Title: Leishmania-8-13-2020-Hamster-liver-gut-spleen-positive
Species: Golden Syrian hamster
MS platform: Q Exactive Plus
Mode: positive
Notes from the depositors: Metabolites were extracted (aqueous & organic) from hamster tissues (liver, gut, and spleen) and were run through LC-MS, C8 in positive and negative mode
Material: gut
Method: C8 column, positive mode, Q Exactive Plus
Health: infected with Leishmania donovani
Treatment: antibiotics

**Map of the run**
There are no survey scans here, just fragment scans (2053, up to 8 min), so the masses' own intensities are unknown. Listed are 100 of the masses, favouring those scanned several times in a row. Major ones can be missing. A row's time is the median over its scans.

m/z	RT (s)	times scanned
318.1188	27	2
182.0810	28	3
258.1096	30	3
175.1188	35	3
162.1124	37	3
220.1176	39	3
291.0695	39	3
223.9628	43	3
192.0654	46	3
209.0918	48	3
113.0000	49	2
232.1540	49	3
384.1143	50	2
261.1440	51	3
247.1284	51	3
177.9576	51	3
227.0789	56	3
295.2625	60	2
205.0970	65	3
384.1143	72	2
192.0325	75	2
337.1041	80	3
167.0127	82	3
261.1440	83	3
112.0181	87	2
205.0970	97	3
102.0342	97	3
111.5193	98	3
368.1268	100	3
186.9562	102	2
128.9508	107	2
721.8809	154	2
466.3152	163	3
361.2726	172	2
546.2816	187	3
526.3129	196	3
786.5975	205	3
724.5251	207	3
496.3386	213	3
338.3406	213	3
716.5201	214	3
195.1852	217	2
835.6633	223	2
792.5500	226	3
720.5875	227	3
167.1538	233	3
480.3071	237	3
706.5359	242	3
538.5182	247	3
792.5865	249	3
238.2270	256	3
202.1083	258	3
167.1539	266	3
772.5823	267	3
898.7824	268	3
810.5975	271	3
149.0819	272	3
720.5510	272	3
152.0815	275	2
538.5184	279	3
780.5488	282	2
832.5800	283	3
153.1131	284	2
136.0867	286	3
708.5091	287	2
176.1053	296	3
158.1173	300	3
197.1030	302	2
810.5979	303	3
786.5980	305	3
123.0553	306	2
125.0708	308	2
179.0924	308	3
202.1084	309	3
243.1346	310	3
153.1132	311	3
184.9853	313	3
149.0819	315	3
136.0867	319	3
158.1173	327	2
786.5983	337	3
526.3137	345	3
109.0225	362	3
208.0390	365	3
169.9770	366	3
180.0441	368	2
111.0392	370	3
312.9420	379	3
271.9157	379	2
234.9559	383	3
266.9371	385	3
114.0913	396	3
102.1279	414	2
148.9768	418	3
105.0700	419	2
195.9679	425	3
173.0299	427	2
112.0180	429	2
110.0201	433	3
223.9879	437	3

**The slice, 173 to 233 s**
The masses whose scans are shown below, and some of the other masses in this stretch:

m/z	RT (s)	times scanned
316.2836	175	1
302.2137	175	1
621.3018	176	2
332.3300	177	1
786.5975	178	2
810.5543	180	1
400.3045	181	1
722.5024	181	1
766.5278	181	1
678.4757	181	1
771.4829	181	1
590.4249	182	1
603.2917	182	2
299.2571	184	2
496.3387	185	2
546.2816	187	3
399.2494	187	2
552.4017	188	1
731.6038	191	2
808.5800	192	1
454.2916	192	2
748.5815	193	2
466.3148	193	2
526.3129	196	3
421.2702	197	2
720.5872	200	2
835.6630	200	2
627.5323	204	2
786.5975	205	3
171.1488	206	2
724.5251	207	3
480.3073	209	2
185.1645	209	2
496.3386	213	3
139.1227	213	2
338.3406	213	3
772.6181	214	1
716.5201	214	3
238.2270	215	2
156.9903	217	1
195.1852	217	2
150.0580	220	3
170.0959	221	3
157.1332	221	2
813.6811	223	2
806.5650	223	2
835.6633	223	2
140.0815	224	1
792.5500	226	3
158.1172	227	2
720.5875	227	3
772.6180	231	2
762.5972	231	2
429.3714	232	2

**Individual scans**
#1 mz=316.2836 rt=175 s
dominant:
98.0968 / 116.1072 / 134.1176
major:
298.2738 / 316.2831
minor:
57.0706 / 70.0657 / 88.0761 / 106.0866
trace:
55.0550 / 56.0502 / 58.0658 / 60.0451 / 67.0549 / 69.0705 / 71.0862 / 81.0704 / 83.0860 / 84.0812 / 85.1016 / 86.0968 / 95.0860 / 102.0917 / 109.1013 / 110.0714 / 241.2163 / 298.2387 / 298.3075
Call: Tentatively N,N-bis(2-hydroxypropyl)dodecanamide, CCCCCCCCCCCC(=O)N(CC(C)O)CC(C)O or a related isomer (C18H37NO3, [M+H]+). Likely class: Fatty Acyls.
Assigned peaks:
  56.0502 = C3H6N+
  57.0706 = C4H9+
  70.0657 = C4H8N+
  71.0862 = C5H11+
  81.0704 = C6H9+
  85.1016 = C6H13+
  86.0968 = C5H12N+
  88.0761 = C4H10NO+
  95.0860 = C7H11+
  98.0968 = C6H12N+
  106.0866 = C4H12NO2+
  116.1072 = C6H14NO+
  134.1176 = C6H16NO2+
  241.2163 = C15H29O2+
  298.2738 = C18H36NO2+
  316.2831 = C18H38NO3+ precursor

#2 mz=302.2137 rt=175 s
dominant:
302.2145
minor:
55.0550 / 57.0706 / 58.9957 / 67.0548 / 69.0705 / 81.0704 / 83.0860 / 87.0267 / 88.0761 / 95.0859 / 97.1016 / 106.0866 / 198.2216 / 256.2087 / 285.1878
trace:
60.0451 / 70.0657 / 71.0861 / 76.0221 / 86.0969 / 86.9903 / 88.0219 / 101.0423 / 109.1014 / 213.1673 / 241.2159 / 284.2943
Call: Tentatively 2-dodecyl-1,3-thiazolidine-4-carboxylic acid, CCCCCCCCCCCCC1NC(C(=O)O)CS1 or a related isomer (C16H31NO2S, [M+H]+).
Assigned peaks:
  55.0550 = C4H7+
  57.0706 = C4H9+
  58.9957 = C2H3S+
  60.0451 = C2H6NO+
  67.0548 = C5H7+
  69.0705 = C5H9+
  70.0657 = C4H8N+
  71.0861 = C5H11+
  76.0221 = C2H6NS+
  81.0704 = C6H9+
  83.0860 = C6H11+
  86.0969 = C5H12N+
  86.9903 = C3H3OS+
  87.0267 = C4H7S+
  88.0219 = C3H6NS+
  88.0761 = C4H10NO+
  95.0859 = C7H11+
  97.1016 = C7H13+
  101.0423 = C5H9S+
  106.0866 = C4H12NO2+
  109.1014 = C8H13+
  198.2216 = C13H28N+
  213.1673 = C13H25S+
  241.2159 = C15H29O2+
  256.2087 = C15H30NS+
  285.1878 = C16H29O2S+
  302.2145 = C16H32NO2S+ precursor
Structure candidates for C16H31NO2S [M+H]+, most likely first:
  2-dodecyl-1,3-thiazolidine-4-carboxylic acid, CCCCCCCCCCCCC1NC(C(=O)O)CS1 0.44
  CCCCCCCCCCC(C)C1NC(C(=O)O)CS1 (in silico) 0.04
  not listed 0.52

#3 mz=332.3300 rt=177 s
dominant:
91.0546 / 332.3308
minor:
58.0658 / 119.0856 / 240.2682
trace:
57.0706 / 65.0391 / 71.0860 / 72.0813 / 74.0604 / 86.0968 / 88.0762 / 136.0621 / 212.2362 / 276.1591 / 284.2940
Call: Ion formula probably C23H42N+.
Assigned peaks:
  58.0658 = C3H8N+
  91.0546 = C7H7+
  119.0856 = C9H11+
  240.2682 = C16H34N+
  332.3308 = C23H42N+ precursor
Structure candidates for C23H42N [M]+, most likely first:
  dodecyl-[(4-ethylphenyl)methyl]-dimethylazanium, CCCCCCCCCCCC[N+](C)(C)Cc1ccc(CC)cc1 0.27
  Benzyl-dimethyl-tetradecylammonium, CCCCCCCCCCCCCC[N+](C)(C)Cc1ccccc1 0.08
  dodecyl-dimethyl-(1-phenylpropan-2-yl)azanium, CCCCCCCCCCCC[N+](C)(C)C(C)Cc1ccccc1 0.06
  not listed 0.59

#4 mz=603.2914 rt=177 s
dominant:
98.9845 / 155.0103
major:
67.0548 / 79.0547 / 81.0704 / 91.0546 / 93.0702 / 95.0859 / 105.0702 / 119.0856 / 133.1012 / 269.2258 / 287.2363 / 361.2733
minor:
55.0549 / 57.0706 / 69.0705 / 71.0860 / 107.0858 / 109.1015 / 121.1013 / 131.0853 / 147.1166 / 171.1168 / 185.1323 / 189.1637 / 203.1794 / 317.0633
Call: Ion formula probably C29H48O11P+.
Assigned peaks:
  55.0549 = C4H7+
  57.0706 = C4H9+
  67.0548 = C5H7+
  69.0705 = C5H9+
  71.0860 = C5H11+
  79.0547 = C6H7+
  81.0704 = C6H9+
  91.0546 = C7H7+
  93.0702 = C7H9+
  95.0859 = C7H11+
  98.9845 = H4O4P+
  105.0702 = C8H9+
  107.0858 = C8H11+
  109.1015 = C8H13+
  119.0856 = C9H11+
  121.1013 = C9H13+
  131.0853 = C10H11+
  133.1012 = C10H13+
  147.1166 = C11H15+
  155.0103 = C3H8O5P+
  171.1168 = C13H15+
  185.1323 = C14H17+
  189.1637 = C14H21+
  203.1794 = C15H23+
  269.2258 = C20H29+
  287.2363 = C20H31O+
  317.0633 = C9H18O10P+
  361.2733 = C23H37O3+

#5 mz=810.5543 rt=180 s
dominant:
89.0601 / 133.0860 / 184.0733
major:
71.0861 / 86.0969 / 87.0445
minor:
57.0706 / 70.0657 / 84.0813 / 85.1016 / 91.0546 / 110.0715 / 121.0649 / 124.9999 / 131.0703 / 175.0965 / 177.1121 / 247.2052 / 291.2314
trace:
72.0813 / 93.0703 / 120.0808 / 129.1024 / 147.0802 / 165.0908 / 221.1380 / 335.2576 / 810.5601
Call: Small ions: 120.0808 C8H10N+, 93.0703 C7H9+, 91.0546 C7H7+, 89.0601 C4H9O2+, 87.0445 C4H7O2+, 86.0969 C5H12N+, 85.1016 C6H13+, 84.0813 C5H10N+, 72.0813 C4H10N+, 71.0861 C5H11+, 70.0657 C4H8N+, 57.0706 C4H9+. Possible markers: 89.0601 (polyethylene glycol unit).

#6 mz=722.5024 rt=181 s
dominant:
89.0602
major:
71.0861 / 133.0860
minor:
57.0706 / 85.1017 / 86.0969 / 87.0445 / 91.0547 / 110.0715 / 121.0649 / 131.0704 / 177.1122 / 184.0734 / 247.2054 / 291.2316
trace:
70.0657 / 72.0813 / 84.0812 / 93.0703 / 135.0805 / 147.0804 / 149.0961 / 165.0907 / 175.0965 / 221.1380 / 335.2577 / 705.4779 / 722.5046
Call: Tentatively CCCCCCCCCc1ccc(OCCOCCOCCOCCOCCOCCOCCOCCOCCOCCOCCO)cc1 or a related isomer (C37H68O12, [M+NH4]+). Likely class: Phenol ethers.
Assigned peaks:
  57.0706 = C4H9+
  71.0861 = C5H11+
  85.1017 = C6H13+
  87.0445 = C4H7O2+
  89.0602 = C4H9O2+
  91.0547 = C7H7+
  93.0703 = C7H9+
  121.0649 = C8H9O+
  131.0704 = C6H11O3+
  133.0860 = C6H13O3+
  135.0805 = C9H11O+
  147.0804 = C10H11O+
  149.0961 = C10H13O+
  165.0907 = C10H13O2+
  175.0965 = C8H15O4+
  177.1122 = C8H17O4+
  221.1380 = C10H21O5+
  247.2054 = C17H27O+
  291.2316 = C19H31O2+
  335.2577 = C21H35O3+
  705.4779 = C37H69O12+
  722.5046 = C37H72NO12+ precursor
Structure candidates for C37H68O12 [M+NH4]+, most likely first:
  CCCCCCCCCc1ccc(OCCOCCOCCOCCOCCOCCOCCOCCOCCOCCOCCO)cc1 0.37
  CCCCCCC(C)(C)c1ccc(OCCOCCOCCOCCOCCOCCOCCOCCOCCOCCOCCO)cc1 0.11
  CCC(C)CCC(CC)c1ccc(OCCOCCOCCOCCOCCOCCOCCOCCOCCOCCOCCO)cc1 0.06
  not listed 0.46

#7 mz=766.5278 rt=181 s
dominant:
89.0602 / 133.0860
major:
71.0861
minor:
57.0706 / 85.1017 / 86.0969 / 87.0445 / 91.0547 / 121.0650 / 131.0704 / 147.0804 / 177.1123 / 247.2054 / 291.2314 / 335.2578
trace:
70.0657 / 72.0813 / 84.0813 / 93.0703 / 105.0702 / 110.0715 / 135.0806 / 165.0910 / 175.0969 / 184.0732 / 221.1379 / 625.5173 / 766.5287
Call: Tentatively CCCCCCCCCc1ccc(OCCOCCOCCOCCOCCOCCOCCOCCOCCOCCOCCOCCO)cc1 or a related isomer (C39H72O13, [M+NH4]+).
Assigned peaks:
  57.0706 = C4H9+
  71.0861 = C5H11+
  85.1017 = C6H13+
  87.0445 = C4H7O2+
  89.0602 = C4H9O2+
  91.0547 = C7H7+
  93.0703 = C7H9+
  105.0702 = C8H9+
  121.0650 = C8H9O+
  131.0704 = C6H11O3+
  133.0860 = C6H13O3+
  135.0806 = C9H11O+
  147.0804 = C10H11O+
  165.0910 = C10H13O2+
  175.0969 = C8H15O4+
  177.1123 = C8H17O4+
  221.1379 = C10H21O5+
  247.2054 = C17H27O+
  291.2314 = C19H31O2+
  335.2578 = C21H35O3+
  766.5287 = C39H76NO13+ precursor
Structure candidates for C39H72O13 [M+NH4]+, most likely first:
  CCCCCCCCCc1ccc(OCCOCCOCCOCCOCCOCCOCCOCCOCCOCCOCCOCCO)cc1 0.33
  CCCCCCC(C)(C)c1ccc(OCCOCCOCCOCCOCCOCCOCCOCCOCCOCCOCCOCCO)cc1 0.04
  not listed 0.63

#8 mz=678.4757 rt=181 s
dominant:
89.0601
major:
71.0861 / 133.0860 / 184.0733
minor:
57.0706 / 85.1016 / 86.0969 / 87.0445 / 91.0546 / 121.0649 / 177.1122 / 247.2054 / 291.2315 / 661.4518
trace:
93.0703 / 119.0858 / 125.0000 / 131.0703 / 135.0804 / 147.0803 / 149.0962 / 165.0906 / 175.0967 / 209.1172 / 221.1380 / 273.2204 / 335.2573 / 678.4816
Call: Formula candidates: C35H68NO11+ 0.71. Under C35H68NO11+: fragments: 661.4518 C35H65O11+, 335.2573 C21H35O3+, 291.2315 C19H31O2+, 247.2054 C17H27O+, 221.1380 C10H21O5+, 209.1172 C12H17O3+, 177.1122 C8H17O4+, 175.0967 C8H15O4+, 165.0906 C10H13O2+, 149.0962 C10H13O+, 147.0803 C10H11O+, 135.0804 C9H11O+, 133.0860 C6H13O3+, 131.0703 C6H11O3+, 121.0649 C8H9O+, 119.0858 C9H11+, 93.0703 C7H9+, 91.0546 C7H7+, 89.0601 C4H9O2+, 87.0445 C4H7O2+, 85.1016 C6H13+, 71.0861 C5H11+, 57.0706 C4H9+. Losses from the precursor: NH3 to 661.4518.

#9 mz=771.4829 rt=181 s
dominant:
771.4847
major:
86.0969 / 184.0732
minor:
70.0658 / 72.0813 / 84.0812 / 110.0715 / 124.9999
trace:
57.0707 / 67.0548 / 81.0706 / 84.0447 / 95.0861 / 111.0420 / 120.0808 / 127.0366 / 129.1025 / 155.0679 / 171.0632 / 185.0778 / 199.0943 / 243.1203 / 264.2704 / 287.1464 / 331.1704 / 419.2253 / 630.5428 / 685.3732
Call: Elutes with scan 7, and together they fit one molecule, C39H72O13, as [M+NH4]+ there and [M+Na]+ here. From this scan alone: Small ions: 120.0808 C8H10N+, 110.0715 C5H8N3+, 95.0861 C7H11+, 86.0969 C5H12N+, 84.0812 C5H10N+, 84.0447 C4H6NO+, 81.0706 C6H9+, 72.0813 C4H10N+, 70.0658 C4H8N+, 67.0548 C5H7+, 57.0707 C4H9+. Possible markers: 110.0715 (histidine immonium), 84.0812 (lysine or pipecolate immonium), 70.0658 (proline immonium).

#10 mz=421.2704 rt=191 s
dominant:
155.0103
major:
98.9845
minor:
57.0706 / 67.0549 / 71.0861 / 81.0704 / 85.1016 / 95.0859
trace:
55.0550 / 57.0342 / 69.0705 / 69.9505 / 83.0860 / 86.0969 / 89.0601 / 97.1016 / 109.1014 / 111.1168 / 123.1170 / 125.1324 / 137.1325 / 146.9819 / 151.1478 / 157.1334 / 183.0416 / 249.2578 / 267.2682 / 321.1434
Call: Ion formula probably C21H42O6P+. Likely class: Glycerophospholipids.
Assigned peaks:
  55.0550 = C4H7+
  57.0706 = C4H9+
  67.0549 = C5H7+
  69.0705 = C5H9+
  71.0861 = C5H11+
  81.0704 = C6H9+
  83.0860 = C6H11+
  85.1016 = C6H13+
  95.0859 = C7H11+
  97.1016 = C7H13+
  98.9845 = H4O4P+
  109.1014 = C8H13+
  123.1170 = C9H15+
  155.0103 = C3H8O5P+
  267.2682 = C18H35O+
Structure candidates for C21H41O6P [M+H]+, most likely first:
  CPA(18:0/0:0), CCCCCCCCCCCCCCCCCC(=O)OCC1COP(=O)(O)O1 0.41
  not listed 0.59

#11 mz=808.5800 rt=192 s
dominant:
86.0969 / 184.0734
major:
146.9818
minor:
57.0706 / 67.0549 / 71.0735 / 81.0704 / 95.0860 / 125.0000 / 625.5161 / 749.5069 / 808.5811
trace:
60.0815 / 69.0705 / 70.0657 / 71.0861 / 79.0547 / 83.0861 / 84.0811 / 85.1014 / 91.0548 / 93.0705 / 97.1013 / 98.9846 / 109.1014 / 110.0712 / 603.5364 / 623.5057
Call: Ion formula probably C44H84NNaO8P+.
Assigned peaks:
  57.0706 = C4H9+
  60.0815 = C3H10N+
  67.0549 = C5H7+
  69.0705 = C5H9+
  70.0657 = C4H8N+
  71.0861 = C5H11+
  79.0547 = C6H7+
  81.0704 = C6H9+
  83.0861 = C6H11+
  84.0811 = C5H10N+
  86.0969 = C5H12N+
  91.0548 = C7H7+
  93.0705 = C7H9+
  95.0860 = C7H11+
  109.1014 = C8H13+
  146.9818 = C2H5NaO4P+
  749.5069 = C41H75NaO8P+
  808.5811 = C44H84NNaO8P+ precursor

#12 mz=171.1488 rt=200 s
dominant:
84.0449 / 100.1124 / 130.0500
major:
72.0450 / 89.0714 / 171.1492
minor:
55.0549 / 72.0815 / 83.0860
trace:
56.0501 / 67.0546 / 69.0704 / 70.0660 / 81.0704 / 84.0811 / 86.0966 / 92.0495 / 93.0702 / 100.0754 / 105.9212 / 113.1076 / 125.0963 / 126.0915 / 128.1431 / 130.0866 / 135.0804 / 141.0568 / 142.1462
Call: Likely formula C9H18N2O ([M+H]+, ion C9H19N2O+).
Assigned peaks:
  55.0549 = C4H7+
  72.0450 = C3H6NO+
  72.0815 = C4H10N+
  83.0860 = C6H11+
  84.0449 = C4H6NO+
  89.0714 = C3H9N2O+
  100.1124 = C6H14N+
  171.1492 = C9H19N2O+ precursor

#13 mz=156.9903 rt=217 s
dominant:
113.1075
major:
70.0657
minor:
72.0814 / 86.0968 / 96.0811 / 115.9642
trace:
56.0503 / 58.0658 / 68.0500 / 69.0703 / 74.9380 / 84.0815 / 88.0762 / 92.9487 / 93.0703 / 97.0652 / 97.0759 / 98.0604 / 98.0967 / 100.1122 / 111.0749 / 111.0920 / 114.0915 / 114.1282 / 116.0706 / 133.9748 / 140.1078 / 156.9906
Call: No annotation.

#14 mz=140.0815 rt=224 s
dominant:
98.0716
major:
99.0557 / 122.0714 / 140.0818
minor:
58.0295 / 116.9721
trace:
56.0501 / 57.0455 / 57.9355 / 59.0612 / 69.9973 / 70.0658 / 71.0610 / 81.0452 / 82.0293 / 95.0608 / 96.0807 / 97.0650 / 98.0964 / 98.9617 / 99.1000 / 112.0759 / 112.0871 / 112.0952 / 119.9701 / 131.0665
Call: Composition C6H10N3O+; not identified further.
Assigned peaks:
  57.0455 = C2H5N2+
  58.0295 = C2H4NO+
  98.0716 = C4H8N3+
  99.0557 = C4H7N2O+
  122.0714 = C6H8N3+
  140.0818 = C6H10N3O+ precursor

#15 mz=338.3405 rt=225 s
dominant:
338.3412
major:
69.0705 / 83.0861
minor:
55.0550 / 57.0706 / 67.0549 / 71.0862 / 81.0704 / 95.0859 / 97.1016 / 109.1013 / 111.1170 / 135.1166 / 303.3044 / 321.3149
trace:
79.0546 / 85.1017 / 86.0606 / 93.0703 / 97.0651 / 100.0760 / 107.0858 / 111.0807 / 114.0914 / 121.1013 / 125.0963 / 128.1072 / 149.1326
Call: Likely formula C22H43NO ([M+H]+, ion C22H44NO+).
Assigned peaks:
  55.0550 = C4H7+
  57.0706 = C4H9+
  67.0549 = C5H7+
  69.0705 = C5H9+
  71.0862 = C5H11+
  79.0546 = C6H7+
  81.0704 = C6H9+
  83.0861 = C6H11+
  85.1017 = C6H13+
  86.0606 = C4H8NO+
  93.0703 = C7H9+
  95.0859 = C7H11+
  97.0651 = C6H9O+
  97.1016 = C7H13+
  100.0760 = C5H10NO+
  107.0858 = C8H11+
  109.1013 = C8H13+
  111.0807 = C7H11O+
  111.1170 = C8H15+
  114.0914 = C6H12NO+
  121.1013 = C9H13+
  125.0963 = C8H13O+
  128.1072 = C7H14NO+
  135.1166 = C10H15+
  149.1326 = C11H17+
  303.3044 = C22H39+
  321.3149 = C22H41O+
  338.3412 = C22H44NO+ precursor

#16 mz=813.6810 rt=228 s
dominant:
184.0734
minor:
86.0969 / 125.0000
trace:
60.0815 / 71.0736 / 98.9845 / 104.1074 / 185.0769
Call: Fragments are those of a sphingomyelin. Mass fits SM 42:2;O2, C47H93N2O6P, as [M+H]+. Only the total of carbons and double bonds is known.
Assigned peaks:
  60.0815 = C3H10N+
  86.0969 = C5H12N+
  125.0000 = C2H6O4P+
  184.0734 = C5H15NO4P+

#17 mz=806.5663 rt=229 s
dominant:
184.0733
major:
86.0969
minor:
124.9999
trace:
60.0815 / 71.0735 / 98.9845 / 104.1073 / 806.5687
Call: Lipid: PC 38:6 (C46H80NO8P, [M+H]+). Sum composition; the individual chains are not resolved.
Assigned peaks:
  60.0815 = C3H10N+
  86.0969 = C5H12N+
  124.9999 = C2H6O4P+
  184.0733 = C5H15NO4P+
  806.5687 = C46H81NO8P+ precursor

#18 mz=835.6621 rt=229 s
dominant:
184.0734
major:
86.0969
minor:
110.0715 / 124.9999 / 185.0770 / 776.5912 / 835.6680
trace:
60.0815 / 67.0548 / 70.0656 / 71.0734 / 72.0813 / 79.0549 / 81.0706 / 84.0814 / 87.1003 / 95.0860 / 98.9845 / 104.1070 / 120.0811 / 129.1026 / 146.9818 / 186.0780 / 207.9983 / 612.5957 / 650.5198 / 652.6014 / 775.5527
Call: Composition C47H93N2NaO6P+; not identified further. Likely class: Sphingolipids.
Assigned peaks:
  60.0815 = C3H10N+
  70.0656 = C4H8N+
  72.0813 = C4H10N+
  84.0814 = C5H10N+
  86.0969 = C5H12N+
  146.9818 = C2H5NaO4P+
  776.5912 = C44H84NNaO6P+
  835.6680 = C47H93N2NaO6P+ precursor

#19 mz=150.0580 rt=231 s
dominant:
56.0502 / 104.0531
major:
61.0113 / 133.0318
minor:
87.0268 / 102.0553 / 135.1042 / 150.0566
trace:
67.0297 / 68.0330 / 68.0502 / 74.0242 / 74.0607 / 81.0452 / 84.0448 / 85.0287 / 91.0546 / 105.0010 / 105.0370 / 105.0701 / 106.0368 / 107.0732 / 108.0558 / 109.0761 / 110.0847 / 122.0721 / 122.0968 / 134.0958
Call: Neutral formula C5H11NO2S ([M+H]+); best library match Methionine, SMILES CSCCC(N)C(=O)O. Isomers are not excluded.
Assigned peaks:
  56.0502 = C3H6N+
  61.0113 = C2H5S+
  74.0242 = C2H4NO2+
  74.0607 = C3H8NO+
  84.0448 = C4H6NO+
  85.0287 = C4H5O2+
  87.0268 = C4H7S+
  102.0553 = C4H8NO2+
  104.0531 = C4H10NS+
  105.0370 = C4H9OS+
  133.0318 = C5H9O2S+

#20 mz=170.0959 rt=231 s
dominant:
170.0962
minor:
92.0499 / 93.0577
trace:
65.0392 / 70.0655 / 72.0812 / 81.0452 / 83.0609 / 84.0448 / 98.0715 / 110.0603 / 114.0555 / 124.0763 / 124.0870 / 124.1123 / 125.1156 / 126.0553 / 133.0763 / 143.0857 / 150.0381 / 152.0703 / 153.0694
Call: Composition C12H12N+; not identified further. Likely class: Benzene and substituted derivatives.
Assigned peaks:
  92.0499 = C6H6N+
  93.0577 = C6H7N+•
  143.0857 = C11H11+
  153.0694 = C12H9+
  170.0962 = C12H12N+ precursor

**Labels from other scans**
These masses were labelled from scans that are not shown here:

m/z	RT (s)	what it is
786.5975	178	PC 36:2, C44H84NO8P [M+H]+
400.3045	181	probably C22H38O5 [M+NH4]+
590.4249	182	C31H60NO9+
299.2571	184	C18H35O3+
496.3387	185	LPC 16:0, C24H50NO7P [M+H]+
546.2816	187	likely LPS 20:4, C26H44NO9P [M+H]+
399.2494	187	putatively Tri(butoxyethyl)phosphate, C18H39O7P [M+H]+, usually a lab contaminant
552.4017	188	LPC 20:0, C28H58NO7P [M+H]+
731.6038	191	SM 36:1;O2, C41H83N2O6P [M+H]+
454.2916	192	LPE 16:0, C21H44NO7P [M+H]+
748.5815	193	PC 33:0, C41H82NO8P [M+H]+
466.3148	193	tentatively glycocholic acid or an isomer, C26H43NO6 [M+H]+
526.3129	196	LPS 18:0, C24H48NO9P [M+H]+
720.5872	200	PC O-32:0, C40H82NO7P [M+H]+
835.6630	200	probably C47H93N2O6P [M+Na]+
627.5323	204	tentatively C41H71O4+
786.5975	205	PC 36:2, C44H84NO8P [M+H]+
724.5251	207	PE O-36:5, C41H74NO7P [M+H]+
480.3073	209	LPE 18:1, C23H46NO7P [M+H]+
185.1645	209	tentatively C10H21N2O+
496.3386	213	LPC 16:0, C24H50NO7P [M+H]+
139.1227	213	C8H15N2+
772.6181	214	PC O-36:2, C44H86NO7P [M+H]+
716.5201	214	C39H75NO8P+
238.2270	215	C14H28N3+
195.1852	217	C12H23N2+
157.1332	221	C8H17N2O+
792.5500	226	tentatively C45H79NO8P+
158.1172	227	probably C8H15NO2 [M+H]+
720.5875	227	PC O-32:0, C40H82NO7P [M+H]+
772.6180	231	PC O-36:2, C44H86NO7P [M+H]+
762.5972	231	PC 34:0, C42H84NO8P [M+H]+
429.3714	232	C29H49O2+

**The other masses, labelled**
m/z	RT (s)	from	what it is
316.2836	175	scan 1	tentatively N,N-bis(2-hydroxypropyl)dodecanamide or an isomer, C18H37NO3 [M+H]+, usually a lab contaminant
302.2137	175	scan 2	tentatively 2-dodecyl-1,3-thiazolidine-4-carboxylic acid or an isomer, C16H31NO2S [M+H]+
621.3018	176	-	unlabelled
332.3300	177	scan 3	tentatively C23H42N+
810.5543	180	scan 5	unlabelled
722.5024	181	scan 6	tentatively CCCCCCCCCc1ccc(OCCOCCOCCOCCOCCOCCOCCOCCOCCOCCOCCO)cc1 or an isomer, C37H68O12 [M+NH4]+, usually a lab contaminant
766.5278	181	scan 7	tentatively CCCCCCCCCc1ccc(OCCOCCOCCOCCOCCOCCOCCOCCOCCOCCOCCOCCO)cc1 or an isomer, C39H72O13 [M+NH4]+, usually a lab contaminant
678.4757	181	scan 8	unlabelled
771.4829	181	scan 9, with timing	probably [M+Na]+ of the molecule that gives 766.5278 (C39H72O13), usually a lab contaminant
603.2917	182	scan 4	tentatively C29H48O11P+
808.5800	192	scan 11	tentatively C44H84NNaO8P+
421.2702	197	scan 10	tentatively C21H42O6P+
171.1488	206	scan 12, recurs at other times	probably C9H18N2O [M+H]+ (perhaps background, or a peak's tail)
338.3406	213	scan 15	probably C22H43NO [M+H]+
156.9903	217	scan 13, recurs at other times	unlabelled (perhaps background, or a peak's tail)
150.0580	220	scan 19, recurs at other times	putatively Methionine, C5H11NO2S [M+H]+ (perhaps background, or a peak's tail)
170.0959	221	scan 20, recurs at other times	C12H12N+ (perhaps background, or a peak's tail)
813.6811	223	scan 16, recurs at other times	SM 42:2;O2, C47H93N2O6P [M+H]+ (perhaps background, or a peak's tail)
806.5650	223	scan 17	PC 38:6, C46H80NO8P [M+H]+
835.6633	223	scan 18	C47H93N2NaO6P+
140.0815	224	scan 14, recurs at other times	C6H10N3O+ (perhaps background, or a peak's tail)

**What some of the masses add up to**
- At 181 s, 2 masses probably come from one molecule, tentatively CCCCCCCCCc1ccc(OCCOCCOCCOCCOCCOCCOCCOCCOCCOCCOCCOCCO)cc1 or an isomer (C39H72O13), usually a lab contaminant: 766.5278 [M+NH4]+ and 771.4829 [M+Na]+.